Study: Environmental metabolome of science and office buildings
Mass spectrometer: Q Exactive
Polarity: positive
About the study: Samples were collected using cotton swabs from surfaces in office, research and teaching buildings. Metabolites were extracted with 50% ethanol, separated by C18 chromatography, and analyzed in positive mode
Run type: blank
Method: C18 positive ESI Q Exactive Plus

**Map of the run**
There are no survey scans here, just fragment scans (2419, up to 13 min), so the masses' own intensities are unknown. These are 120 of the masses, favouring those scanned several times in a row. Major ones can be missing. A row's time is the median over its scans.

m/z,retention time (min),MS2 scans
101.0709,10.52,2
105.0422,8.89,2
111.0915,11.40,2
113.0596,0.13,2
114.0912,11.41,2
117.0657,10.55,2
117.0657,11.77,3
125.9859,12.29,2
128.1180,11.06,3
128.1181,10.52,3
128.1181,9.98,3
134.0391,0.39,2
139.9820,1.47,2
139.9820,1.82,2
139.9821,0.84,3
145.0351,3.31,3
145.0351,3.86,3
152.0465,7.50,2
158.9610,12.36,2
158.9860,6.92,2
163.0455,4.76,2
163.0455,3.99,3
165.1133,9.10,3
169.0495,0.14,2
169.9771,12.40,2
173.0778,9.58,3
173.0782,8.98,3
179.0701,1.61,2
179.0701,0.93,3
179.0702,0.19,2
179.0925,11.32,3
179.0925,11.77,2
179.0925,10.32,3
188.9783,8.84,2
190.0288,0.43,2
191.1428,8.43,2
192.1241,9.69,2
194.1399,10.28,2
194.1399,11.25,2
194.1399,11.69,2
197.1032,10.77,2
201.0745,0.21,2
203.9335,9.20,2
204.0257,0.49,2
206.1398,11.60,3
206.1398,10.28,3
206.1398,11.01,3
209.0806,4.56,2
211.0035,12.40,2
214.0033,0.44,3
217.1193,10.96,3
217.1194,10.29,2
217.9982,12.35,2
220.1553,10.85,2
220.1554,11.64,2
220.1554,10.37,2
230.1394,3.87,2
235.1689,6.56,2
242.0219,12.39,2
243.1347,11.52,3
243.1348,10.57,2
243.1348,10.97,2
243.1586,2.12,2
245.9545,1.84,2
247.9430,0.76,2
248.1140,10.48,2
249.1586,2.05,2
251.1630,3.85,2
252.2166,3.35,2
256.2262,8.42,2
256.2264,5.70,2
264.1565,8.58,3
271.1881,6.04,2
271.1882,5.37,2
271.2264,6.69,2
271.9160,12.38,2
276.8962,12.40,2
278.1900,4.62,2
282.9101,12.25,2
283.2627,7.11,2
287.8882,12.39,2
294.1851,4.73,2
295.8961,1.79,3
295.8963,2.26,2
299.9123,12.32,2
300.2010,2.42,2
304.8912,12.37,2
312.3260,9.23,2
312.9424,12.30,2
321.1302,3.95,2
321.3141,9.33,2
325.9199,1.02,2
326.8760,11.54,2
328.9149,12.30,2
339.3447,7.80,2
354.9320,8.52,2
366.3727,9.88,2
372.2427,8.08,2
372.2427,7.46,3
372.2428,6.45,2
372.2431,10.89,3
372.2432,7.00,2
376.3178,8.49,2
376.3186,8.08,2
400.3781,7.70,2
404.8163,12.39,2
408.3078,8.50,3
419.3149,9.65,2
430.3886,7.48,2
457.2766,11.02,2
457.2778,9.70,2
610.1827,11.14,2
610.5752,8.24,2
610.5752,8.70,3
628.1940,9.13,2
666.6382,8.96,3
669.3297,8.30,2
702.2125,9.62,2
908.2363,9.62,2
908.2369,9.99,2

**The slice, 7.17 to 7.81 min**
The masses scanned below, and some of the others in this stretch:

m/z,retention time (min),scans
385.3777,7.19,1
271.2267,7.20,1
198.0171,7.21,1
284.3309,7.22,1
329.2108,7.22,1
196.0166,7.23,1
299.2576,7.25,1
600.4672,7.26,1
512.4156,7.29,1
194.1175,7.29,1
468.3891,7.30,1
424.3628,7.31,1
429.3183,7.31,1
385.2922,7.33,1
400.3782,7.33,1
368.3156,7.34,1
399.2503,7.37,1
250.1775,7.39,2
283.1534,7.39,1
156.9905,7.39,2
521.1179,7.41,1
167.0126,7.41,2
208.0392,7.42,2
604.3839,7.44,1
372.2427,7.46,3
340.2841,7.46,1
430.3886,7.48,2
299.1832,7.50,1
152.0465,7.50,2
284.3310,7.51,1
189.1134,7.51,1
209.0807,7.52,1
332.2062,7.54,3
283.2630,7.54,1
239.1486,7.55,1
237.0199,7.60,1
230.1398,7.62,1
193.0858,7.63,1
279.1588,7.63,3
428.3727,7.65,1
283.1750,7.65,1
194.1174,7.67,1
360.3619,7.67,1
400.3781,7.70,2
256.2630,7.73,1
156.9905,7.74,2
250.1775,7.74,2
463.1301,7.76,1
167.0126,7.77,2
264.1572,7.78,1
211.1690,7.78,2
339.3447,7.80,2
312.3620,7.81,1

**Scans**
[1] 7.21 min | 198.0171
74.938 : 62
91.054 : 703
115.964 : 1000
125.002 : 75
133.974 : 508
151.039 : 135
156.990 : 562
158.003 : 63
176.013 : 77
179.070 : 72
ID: Formula: undetermined. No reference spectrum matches.

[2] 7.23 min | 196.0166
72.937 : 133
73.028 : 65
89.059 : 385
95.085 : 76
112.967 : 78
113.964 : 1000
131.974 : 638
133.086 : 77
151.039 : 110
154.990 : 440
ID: Probably not a sample metabolite as such: iron adduct ion, FeC6H10N3O+. Confidence 0.73.

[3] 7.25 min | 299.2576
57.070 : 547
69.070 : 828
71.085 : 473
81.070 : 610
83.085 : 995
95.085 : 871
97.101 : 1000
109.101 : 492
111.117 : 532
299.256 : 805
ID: Composition C18H35O3+; not identified further. Confidence 1.00.
Peak assignments: 57.070 = C4H9+; 69.070 = C5H9+; 71.085 = C5H11+; 81.070 = C6H9+; 83.085 = C6H11+; 95.085 = C7H11+; 97.101 = C7H13+; 109.101 = C8H13+; 111.117 = C8H15+; 299.256 = C18H35O3+ precursor

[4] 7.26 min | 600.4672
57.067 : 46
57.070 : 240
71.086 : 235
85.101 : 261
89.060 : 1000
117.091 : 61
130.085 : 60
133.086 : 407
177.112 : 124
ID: Composition C30H66NO10+; not identified further. Confidence 1.00. Likely class: Organooxygen compounds.
Peak assignments: 57.070 = C4H9+; 71.086 = C5H11+; 85.101 = C6H13+; 89.060 = C4H9O2+; 117.091 = C6H13O2+; 133.086 = C6H13O3+; 177.112 = C8H17O4+

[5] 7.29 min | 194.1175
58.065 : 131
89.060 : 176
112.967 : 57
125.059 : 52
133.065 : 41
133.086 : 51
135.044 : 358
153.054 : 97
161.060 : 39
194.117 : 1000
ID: C11H16NO2+; most likely C11H15NO2 as [M+H]+. No structure assigned. Confidence 0.87.
Peak assignments: 58.065 = C3H8N+; 125.059 = C7H9O2+; 133.065 = C9H9O+; 135.044 = C8H7O2+; 194.117 = C11H16NO2+ precursor
Ranked candidates for C11H15NO2 [M+H]+: CNC(C)Cc1cccc(C(=O)O)c1 (in silico): 0.11; 4-[2-(methylamino)propyl]benzoic acid, CNC(C)Cc1ccc(C(=O)O)cc1: 0.07; none of these: 0.82

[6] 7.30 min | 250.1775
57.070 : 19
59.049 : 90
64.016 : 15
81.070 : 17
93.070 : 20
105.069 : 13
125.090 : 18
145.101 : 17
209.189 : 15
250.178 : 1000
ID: C13H25NNaO2+; most likely C13H25NO2 as [M+Na]+. No structure assigned. This ion alone may not settle the call. Confidence 0.78.
Peak assignments: 57.070 = C4H9+; 59.049 = C3H7O+; 64.016 = C2H3NNa+; 81.070 = C6H9+; 93.070 = C7H9+; 105.069 = C8H9+; 145.101 = C11H13+; 250.178 = C13H25NNaO2+ precursor

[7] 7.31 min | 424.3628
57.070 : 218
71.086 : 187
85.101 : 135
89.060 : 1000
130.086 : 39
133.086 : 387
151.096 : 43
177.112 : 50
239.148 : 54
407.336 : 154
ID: Tentatively Laureth-5, CCCCCCCCCCCCOCCOCCOCCOCCOCCO or a related isomer (C22H46O6, [M+NH4]+). Confidence 0.69. Likely class: Organooxygen compounds.
Peak assignments: 57.070 = C4H9+; 71.086 = C5H11+; 85.101 = C6H13+; 151.096 = C6H15O4+; 239.148 = C10H23O6+; 407.336 = C22H47O6+

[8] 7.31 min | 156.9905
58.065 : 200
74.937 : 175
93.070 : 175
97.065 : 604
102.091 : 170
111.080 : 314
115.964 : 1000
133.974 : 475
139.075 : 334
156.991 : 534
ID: Likely inorganic or metal-containing ion. This scan alone may not settle the call. Confidence 0.78.

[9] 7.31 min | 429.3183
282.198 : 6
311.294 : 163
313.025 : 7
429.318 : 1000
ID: Elutes with scan 7, and together they fit one molecule, C22H46O6, as [M+NH4]+ there and [M+Na]+ here. Tentatively Laureth-5, CCCCCCCCCCCCOCCOCCOCCOCCOCCO or a related isomer (C22H46O6, [M+Na]+). Confidence 0.64. Likely class: Organooxygen compounds. This ion alone may not settle the call.
Peak assignments: 311.294 = C20H39O2+; 429.318 = C22H46NaO6+ precursor

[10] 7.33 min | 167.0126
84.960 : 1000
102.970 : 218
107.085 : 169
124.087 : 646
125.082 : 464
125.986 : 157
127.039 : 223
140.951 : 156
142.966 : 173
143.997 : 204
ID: Likely inorganic or metal-containing ion. This scan alone may not settle the call. Confidence 0.78.

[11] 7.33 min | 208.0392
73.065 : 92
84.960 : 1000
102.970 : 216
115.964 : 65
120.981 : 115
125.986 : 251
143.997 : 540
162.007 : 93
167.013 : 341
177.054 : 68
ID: Probably not a sample metabolite as such: calcium adduct ion, CaC7H10N3O2+. Confidence 0.80.

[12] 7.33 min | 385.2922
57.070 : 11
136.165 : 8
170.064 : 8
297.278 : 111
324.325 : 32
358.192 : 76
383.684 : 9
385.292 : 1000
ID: [M+Na]+ of C20H42O5; probably 3,6,9,12-Tetraoxatetracosan-1-ol, CCCCCCCCCCCCOCCOCCOCCOCCO or a near isomer. Confidence 0.80. Likely class: Organooxygen compounds. This ion alone may not settle the call.
Peak assignments: 57.070 = C4H9+; 297.278 = C19H37O2+; 385.292 = C20H42NaO5+ precursor

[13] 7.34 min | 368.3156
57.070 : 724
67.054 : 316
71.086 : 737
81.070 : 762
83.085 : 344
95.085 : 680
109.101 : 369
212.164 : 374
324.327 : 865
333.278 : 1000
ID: Composition C22H42NO3+; not identified further. Confidence 1.00.
Peak assignments: 57.070 = C4H9+; 67.054 = C5H7+; 71.086 = C5H11+; 81.070 = C6H9+; 83.085 = C6H11+; 95.085 = C7H11+; 109.101 = C8H13+; 212.164 = C12H22NO2+; 324.327 = C21H42NO+; 333.278 = C22H37O2+

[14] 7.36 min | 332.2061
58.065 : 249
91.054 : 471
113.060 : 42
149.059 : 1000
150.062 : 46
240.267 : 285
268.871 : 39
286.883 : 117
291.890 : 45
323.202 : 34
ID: Tentative composition C16H30NO6+. The call may need more than this one scan. Confidence 0.77.
Peak assignments: 58.065 = C3H8N+; 91.054 = C7H7+; 113.060 = C6H9O2+; 149.059 = C9H9O2+

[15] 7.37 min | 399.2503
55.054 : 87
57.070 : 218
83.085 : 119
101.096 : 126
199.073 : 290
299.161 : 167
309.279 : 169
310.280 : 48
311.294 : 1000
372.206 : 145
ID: Composition C18H40O7P+; not identified further. Much of the strong signal is not assigned to this ion.

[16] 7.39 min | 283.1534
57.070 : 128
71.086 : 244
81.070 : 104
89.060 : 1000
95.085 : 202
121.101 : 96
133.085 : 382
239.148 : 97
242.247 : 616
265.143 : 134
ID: C15H23O5+; most likely C15H22O5 as [M+H]+. No structure assigned. This scan alone may not settle the call. Confidence 0.83.
Peak assignments: 57.070 = C4H9+; 71.086 = C5H11+; 81.070 = C6H9+; 89.060 = C4H9O2+; 95.085 = C7H11+; 121.101 = C9H13+; 133.085 = C6H13O3+; 265.143 = C15H21O4+

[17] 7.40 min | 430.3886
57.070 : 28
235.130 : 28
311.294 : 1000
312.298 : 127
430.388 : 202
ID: Tentative composition C25H52NO4+. Confidence 0.87.
Peak assignments: 311.294 = C20H39O2+; 430.388 = C25H52NO4+ precursor
Ranked candidates for C25H52NO4 [M]+: bis(2-hydroxyethyl)-methyl-(2-octadecanoyloxyethyl)azanium, CCCCCCCCCCCCCCCCCC(=O)OCC[N+](C)(CCO)CCO: 0.45; none of these: 0.55

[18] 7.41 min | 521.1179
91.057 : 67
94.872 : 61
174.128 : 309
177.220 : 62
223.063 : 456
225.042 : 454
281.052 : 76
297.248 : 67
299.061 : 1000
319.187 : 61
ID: Likely siloxane background ion. Confidence 0.95.

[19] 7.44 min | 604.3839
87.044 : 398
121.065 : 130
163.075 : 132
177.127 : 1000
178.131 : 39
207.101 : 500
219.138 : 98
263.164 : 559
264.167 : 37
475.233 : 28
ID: [M+NH4]+ of C34H50O8, probably Cc1cc(CCC(=O)OCCOCCOCCOC(=O)CCc2cc(C)c(O)c(C(C)(C)C)c2)cc(C(C)(C)C)c1O. Confidence 0.85. Likely class: Benzene and substituted derivatives.
Peak assignments: 87.044 = C4H7O2+; 121.065 = C8H9O+; 163.075 = C10H11O2+; 177.127 = C12H17O+ (piece *Cc1cc(C)c(O)c(C(C)(C)C)c1); 207.101 = C12H15O3+; 219.138 = C14H19O2+ (piece *C(=O)CCc1cc(C)c(O)c(C(C)(C)C)c1); 263.164 = C16H23O3+ (piece *CCOC(=O)CCc1cc(C)c(O)c(C(C)(C)C)c1)
Ranked candidates for C34H50O8 [M+NH4]+: Cc1cc(CCC(=O)OCCOCCOCCOC(=O)CCc2cc(C)c(O)c(C(C)(C)C)c2)cc(C(C)(C)C)c1O: 0.85; none of these: 0.15

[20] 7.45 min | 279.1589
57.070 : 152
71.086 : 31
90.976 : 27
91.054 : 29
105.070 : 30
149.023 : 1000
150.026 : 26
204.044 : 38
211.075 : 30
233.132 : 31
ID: Tentatively Dibutyl phthalate, CCCCOC(=O)c1ccccc1C(=O)OCCCC or a related isomer (C16H22O4, [M+H]+). Confidence 0.65. Likely class: Benzene and substituted derivatives.
Peak assignments: 57.070 = C4H9+; 149.023 = C8H5O3+

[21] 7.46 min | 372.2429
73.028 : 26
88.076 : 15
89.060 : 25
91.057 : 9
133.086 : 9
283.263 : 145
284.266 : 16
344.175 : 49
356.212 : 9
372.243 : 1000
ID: Tentative composition C25H30N3+.

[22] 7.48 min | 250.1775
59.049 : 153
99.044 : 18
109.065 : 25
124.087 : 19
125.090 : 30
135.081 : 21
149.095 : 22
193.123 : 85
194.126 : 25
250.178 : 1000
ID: By mass alone: 99.044 C5H7O2+, 59.049 C3H7O+. Formula: undetermined. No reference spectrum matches.

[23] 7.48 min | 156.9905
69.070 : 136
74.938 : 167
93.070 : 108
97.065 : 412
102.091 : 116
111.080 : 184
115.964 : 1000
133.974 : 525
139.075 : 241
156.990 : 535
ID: Likely inorganic or metal-containing ion. This scan alone may not settle the call. Confidence 0.78.

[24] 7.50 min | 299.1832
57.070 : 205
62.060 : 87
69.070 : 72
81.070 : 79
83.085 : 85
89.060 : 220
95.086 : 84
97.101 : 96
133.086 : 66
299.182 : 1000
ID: By mass alone: 133.086 C6H13O3+, 97.101 C7H13+, 95.086 C7H11+, 89.060 C4H9O2+, 83.085 C6H11+, 81.070 C6H9+, 69.070 C5H9+, 62.060 C2H8NO+, 57.070 C4H9+. Commonly read as 133.086 (polyethylene glycol unit), 89.060 (polyethylene glycol unit), though other structures fit. Formula: undetermined. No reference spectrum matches.

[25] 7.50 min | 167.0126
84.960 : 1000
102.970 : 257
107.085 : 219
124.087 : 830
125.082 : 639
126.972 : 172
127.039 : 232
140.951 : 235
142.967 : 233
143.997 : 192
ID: Likely inorganic or metal-containing ion. This scan alone may not settle the call. Confidence 0.78.

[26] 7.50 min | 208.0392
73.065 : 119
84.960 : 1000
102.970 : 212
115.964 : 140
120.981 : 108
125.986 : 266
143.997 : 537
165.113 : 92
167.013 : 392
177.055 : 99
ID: Probably not a sample metabolite as such: calcium adduct ion, CaC7H10N3O2+. Confidence 0.80.

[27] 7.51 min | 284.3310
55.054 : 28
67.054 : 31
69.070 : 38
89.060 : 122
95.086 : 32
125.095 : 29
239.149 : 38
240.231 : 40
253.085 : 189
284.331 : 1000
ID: By mass alone: 69.070 C5H9+, 67.054 C5H7+, 55.054 C4H7+. Formula: undetermined. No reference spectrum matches.

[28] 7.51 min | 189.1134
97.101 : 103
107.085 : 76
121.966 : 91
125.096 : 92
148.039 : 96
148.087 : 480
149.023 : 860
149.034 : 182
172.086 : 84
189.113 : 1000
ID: Tentative composition C10H13N4+.

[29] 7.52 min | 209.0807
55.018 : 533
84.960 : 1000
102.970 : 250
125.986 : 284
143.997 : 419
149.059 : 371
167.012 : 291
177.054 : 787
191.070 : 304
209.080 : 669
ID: Composition C11H13O4+; not identified further. Confidence 1.00.
Peak assignments: 55.018 = C3H3O+; 149.059 = C9H9O2+; 177.054 = C10H9O3+; 191.070 = C11H11O3+; 209.080 = C11H13O4+ precursor

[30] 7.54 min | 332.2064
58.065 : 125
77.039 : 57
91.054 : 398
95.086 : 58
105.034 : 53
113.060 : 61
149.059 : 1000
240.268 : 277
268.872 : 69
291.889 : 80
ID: Tentative composition C16H30NO6+. The call may need more than this one scan. Confidence 0.77.
Peak assignments: 58.065 = C3H8N+; 77.039 = C6H5+; 91.054 = C7H7+; 95.086 = C7H11+; 105.034 = C7H5O+; 113.060 = C6H9O2+; 149.059 = C9H9O2+

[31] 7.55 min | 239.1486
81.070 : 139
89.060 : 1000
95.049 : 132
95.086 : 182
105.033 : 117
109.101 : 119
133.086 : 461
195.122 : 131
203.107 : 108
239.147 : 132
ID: Tentatively pentaethylene glycol, OCCOCCOCCOCCOCCO (C10H22O6, [M+H]+). Confidence 0.61. Likely class: Organooxygen compounds. This scan alone may not settle the call.
Peak assignments: 81.070 = C6H9+; 89.060 = C4H9O2+; 95.049 = C6H7O+; 95.086 = C7H11+; 105.033 = C7H5O+; 109.101 = C8H13+; 133.086 = C6H13O3+; 195.122 = C8H19O5+; 239.147 = C10H23O6+ precursor
Ranked candidates for C10H22O6 [M+H]+: pentaethylene glycol, OCCOCCOCCOCCOCCO: 0.61; none of these: 0.39

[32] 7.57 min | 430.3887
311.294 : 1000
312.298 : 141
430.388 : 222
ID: Tentative composition C25H52NO4+. Confidence 0.87.
Peak assignments: 311.294 = C20H39O2+; 430.388 = C25H52NO4+ precursor
Ranked candidates for C25H52NO4 [M]+: bis(2-hydroxyethyl)-methyl-(2-octadecanoyloxyethyl)azanium, CCCCCCCCCCCCCCCCCC(=O)OCC[N+](C)(CCO)CCO: 0.45; none of these: 0.55

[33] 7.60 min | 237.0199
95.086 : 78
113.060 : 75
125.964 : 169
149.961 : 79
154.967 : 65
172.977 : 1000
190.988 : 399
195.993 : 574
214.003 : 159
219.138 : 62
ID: Likely inorganic or metal-containing ion. Confidence 0.80.

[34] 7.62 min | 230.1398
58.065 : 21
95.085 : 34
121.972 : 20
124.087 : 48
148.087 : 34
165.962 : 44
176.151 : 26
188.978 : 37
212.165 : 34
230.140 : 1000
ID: Tentative composition C12H16N5+. The call may need more than this one scan.

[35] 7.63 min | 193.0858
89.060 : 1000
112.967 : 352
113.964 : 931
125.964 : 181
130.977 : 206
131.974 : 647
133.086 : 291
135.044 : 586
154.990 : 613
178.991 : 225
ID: Tentative composition C11H13O3+. Much of the strong signal is not assigned to this ion.

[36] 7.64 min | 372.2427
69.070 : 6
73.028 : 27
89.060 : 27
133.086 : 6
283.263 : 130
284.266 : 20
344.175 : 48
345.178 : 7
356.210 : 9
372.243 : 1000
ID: Tentative composition C25H30N3+.

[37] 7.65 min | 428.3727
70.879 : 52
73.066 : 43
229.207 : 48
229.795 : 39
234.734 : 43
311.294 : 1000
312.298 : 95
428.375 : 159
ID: Tentative composition C25H50NO4+. Confidence 0.87.
Peak assignments: 73.066 = C4H9O+; 311.294 = C20H39O2+; 428.375 = C25H50NO4+ precursor

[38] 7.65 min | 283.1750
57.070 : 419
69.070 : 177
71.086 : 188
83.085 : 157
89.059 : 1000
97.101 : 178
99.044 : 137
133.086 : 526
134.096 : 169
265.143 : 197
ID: Tentatively Hexaethylene glycol, OCCOCCOCCOCCOCCOCCO or a related isomer (C12H26O7, [M+H]+). Confidence 0.60. Likely class: Organooxygen compounds.
Peak assignments: 57.070 = C4H9+; 69.070 = C5H9+; 71.086 = C5H11+; 83.085 = C6H11+; 89.059 = C4H9O2+; 97.101 = C7H13+; 99.044 = C5H7O2+; 133.086 = C6H13O3+
Ranked candidates for C12H26O7 [M+H]+: Hexaethylene glycol, OCCOCCOCCOCCOCCOCCO: 0.39; none of these: 0.61

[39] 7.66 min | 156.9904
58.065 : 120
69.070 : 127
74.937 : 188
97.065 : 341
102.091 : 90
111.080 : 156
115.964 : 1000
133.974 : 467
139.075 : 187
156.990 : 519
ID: Likely inorganic or metal-containing ion. This scan alone may not settle the call. Confidence 0.78.

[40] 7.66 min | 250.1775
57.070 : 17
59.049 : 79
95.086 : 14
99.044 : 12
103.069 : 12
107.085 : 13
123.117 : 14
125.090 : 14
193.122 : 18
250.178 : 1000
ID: Tentatively 13-aminotridec-8-enoic acid, NCCCCC=CCCCCCCC(=O)O or a related isomer (C13H25NO2, [M+Na]+). Confidence 0.61. Likely class: Fatty Acyls. This ion alone may not settle the call.
Peak assignments: 57.070 = C4H9+; 59.049 = C3H7O+; 95.086 = C7H11+; 99.044 = C5H7O2+; 107.085 = C8H11+; 123.117 = C9H15+; 250.178 = C13H25NNaO2+ precursor

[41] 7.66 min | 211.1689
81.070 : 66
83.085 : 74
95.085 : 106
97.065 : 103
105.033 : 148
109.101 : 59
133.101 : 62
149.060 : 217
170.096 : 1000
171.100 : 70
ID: C13H23O2+; most likely C13H22O2 as [M+H]+. No structure assigned. Much of the strong signal is not assigned to this ion.

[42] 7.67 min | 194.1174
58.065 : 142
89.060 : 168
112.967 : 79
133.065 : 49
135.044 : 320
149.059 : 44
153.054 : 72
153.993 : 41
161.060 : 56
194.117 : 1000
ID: C11H16NO2+; most likely C11H15NO2 as [M+H]+. No structure assigned. Confidence 0.82.
Peak assignments: 58.065 = C3H8N+; 133.065 = C9H9O+; 135.044 = C8H7O2+; 149.059 = C9H9O2+; 194.117 = C11H16NO2+ precursor

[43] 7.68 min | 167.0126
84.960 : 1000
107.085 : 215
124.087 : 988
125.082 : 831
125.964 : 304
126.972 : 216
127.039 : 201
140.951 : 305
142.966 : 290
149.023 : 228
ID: Likely inorganic or metal-containing ion. This scan alone may not settle the call. Confidence 0.78.

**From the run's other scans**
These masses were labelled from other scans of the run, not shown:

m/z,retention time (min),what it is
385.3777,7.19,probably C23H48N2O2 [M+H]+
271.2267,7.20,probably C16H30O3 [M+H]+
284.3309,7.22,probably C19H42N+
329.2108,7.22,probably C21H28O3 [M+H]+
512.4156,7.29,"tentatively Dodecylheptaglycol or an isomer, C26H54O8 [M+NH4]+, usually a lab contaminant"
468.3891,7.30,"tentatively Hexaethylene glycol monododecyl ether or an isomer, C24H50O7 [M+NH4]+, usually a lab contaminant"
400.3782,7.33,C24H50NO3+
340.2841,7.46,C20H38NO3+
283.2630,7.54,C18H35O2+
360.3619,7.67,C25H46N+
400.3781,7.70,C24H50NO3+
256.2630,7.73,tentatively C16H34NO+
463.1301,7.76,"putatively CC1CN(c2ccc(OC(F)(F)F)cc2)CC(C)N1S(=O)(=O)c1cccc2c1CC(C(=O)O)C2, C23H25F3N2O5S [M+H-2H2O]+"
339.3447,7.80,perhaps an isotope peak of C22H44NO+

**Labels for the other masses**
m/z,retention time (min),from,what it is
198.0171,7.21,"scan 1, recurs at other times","unknown (perhaps background, or a peak's tail)"
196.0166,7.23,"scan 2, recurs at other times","probably an iron adduct ion (perhaps background, or a peak's tail)"
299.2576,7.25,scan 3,C18H35O3+
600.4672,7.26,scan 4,C30H66NO10+
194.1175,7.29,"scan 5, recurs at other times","probably C11H15NO2 [M+H]+ (perhaps background, or a peak's tail)"
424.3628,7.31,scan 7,"tentatively Laureth-5 or an isomer, C22H46O6 [M+NH4]+, usually a lab contaminant"
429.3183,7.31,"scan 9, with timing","probably [M+Na]+ of the molecule that gives 424.3628 (tentatively Laureth-5 or an isomer), usually a lab contaminant"
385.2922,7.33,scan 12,"likely 3,6,9,12-Tetraoxatetracosan-1-ol or an isomer, C20H42O5 [M+Na]+, usually a lab contaminant"
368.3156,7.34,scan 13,C22H42NO3+
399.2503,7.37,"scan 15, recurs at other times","probably C18H40O7P+ (the spectrum may be mixed) (perhaps background, or a peak's tail)"
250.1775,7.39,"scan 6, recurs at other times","probably C13H25NO2 [M+Na]+ (perhaps background, or a peak's tail)"
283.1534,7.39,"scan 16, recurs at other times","probably C15H22O5 [M+H]+ (perhaps background, or a peak's tail)"
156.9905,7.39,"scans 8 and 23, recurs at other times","probably an inorganic or metal-containing ion (perhaps background, or a peak's tail)"
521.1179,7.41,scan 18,probably a siloxane background ion
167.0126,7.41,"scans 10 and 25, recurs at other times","probably an inorganic or metal-containing ion (perhaps background, or a peak's tail)"
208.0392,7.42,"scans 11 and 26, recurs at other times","probably a calcium adduct ion (perhaps background, or a peak's tail)"
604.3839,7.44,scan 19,"likely Cc1cc(CCC(=O)OCCOCCOCCOC(=O)CCc2cc(C)c(O)c(C(C)(C)C)c2)cc(C(C)(C)C)c1O, C34H50O8 [M+NH4]+, usually a lab contaminant"
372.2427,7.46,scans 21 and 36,tentatively C25H30N3+
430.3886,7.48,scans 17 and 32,tentatively C25H52NO4+
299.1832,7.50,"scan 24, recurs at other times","unknown (perhaps background, or a peak's tail)"
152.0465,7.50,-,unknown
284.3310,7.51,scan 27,unknown
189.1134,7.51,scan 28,tentatively C10H13N4+
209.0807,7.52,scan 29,C11H13O4+
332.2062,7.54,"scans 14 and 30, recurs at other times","tentatively C16H30NO6+ (perhaps background, or a peak's tail)"
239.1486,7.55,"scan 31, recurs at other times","tentatively pentaethylene glycol, C10H22O6 [M+H]+, usually a lab contaminant (perhaps background, or a peak's tail)"
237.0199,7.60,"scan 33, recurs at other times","probably an inorganic or metal-containing ion (perhaps background, or a peak's tail)"
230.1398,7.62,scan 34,tentatively C12H16N5+
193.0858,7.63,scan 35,tentatively C11H13O3+ (the spectrum may be mixed)
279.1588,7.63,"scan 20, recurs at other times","tentatively Dibutyl phthalate or an isomer, C16H22O4 [M+H]+, usually a lab contaminant (perhaps background, or a peak's tail)"
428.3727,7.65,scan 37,tentatively C25H50NO4+
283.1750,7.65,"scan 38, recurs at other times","tentatively Hexaethylene glycol or an isomer, C12H26O7 [M+H]+, usually a lab contaminant (perhaps background, or a peak's tail)"
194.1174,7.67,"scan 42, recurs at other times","probably C11H15NO2 [M+H]+ (perhaps background, or a peak's tail)"
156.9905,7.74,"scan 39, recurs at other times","probably an inorganic or metal-containing ion (perhaps background, or a peak's tail)"
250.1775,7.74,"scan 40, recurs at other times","tentatively 13-aminotridec-8-enoic acid or an isomer, C13H25NO2 [M+Na]+ (perhaps background, or a peak's tail)"
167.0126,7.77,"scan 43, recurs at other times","probably an inorganic or metal-containing ion (perhaps background, or a peak's tail)"
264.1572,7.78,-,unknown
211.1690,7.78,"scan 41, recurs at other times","probably C13H22O2 [M+H]+ (the spectrum may be mixed) (perhaps background, or a peak's tail)"
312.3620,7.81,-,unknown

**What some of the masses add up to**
- At 7.31 min, 2 masses probably come from one molecule, tentatively Laureth-5 or an isomer (C22H46O6), usually a lab contaminant: 424.3628 [M+NH4]+ and 429.3183 [M+Na]+.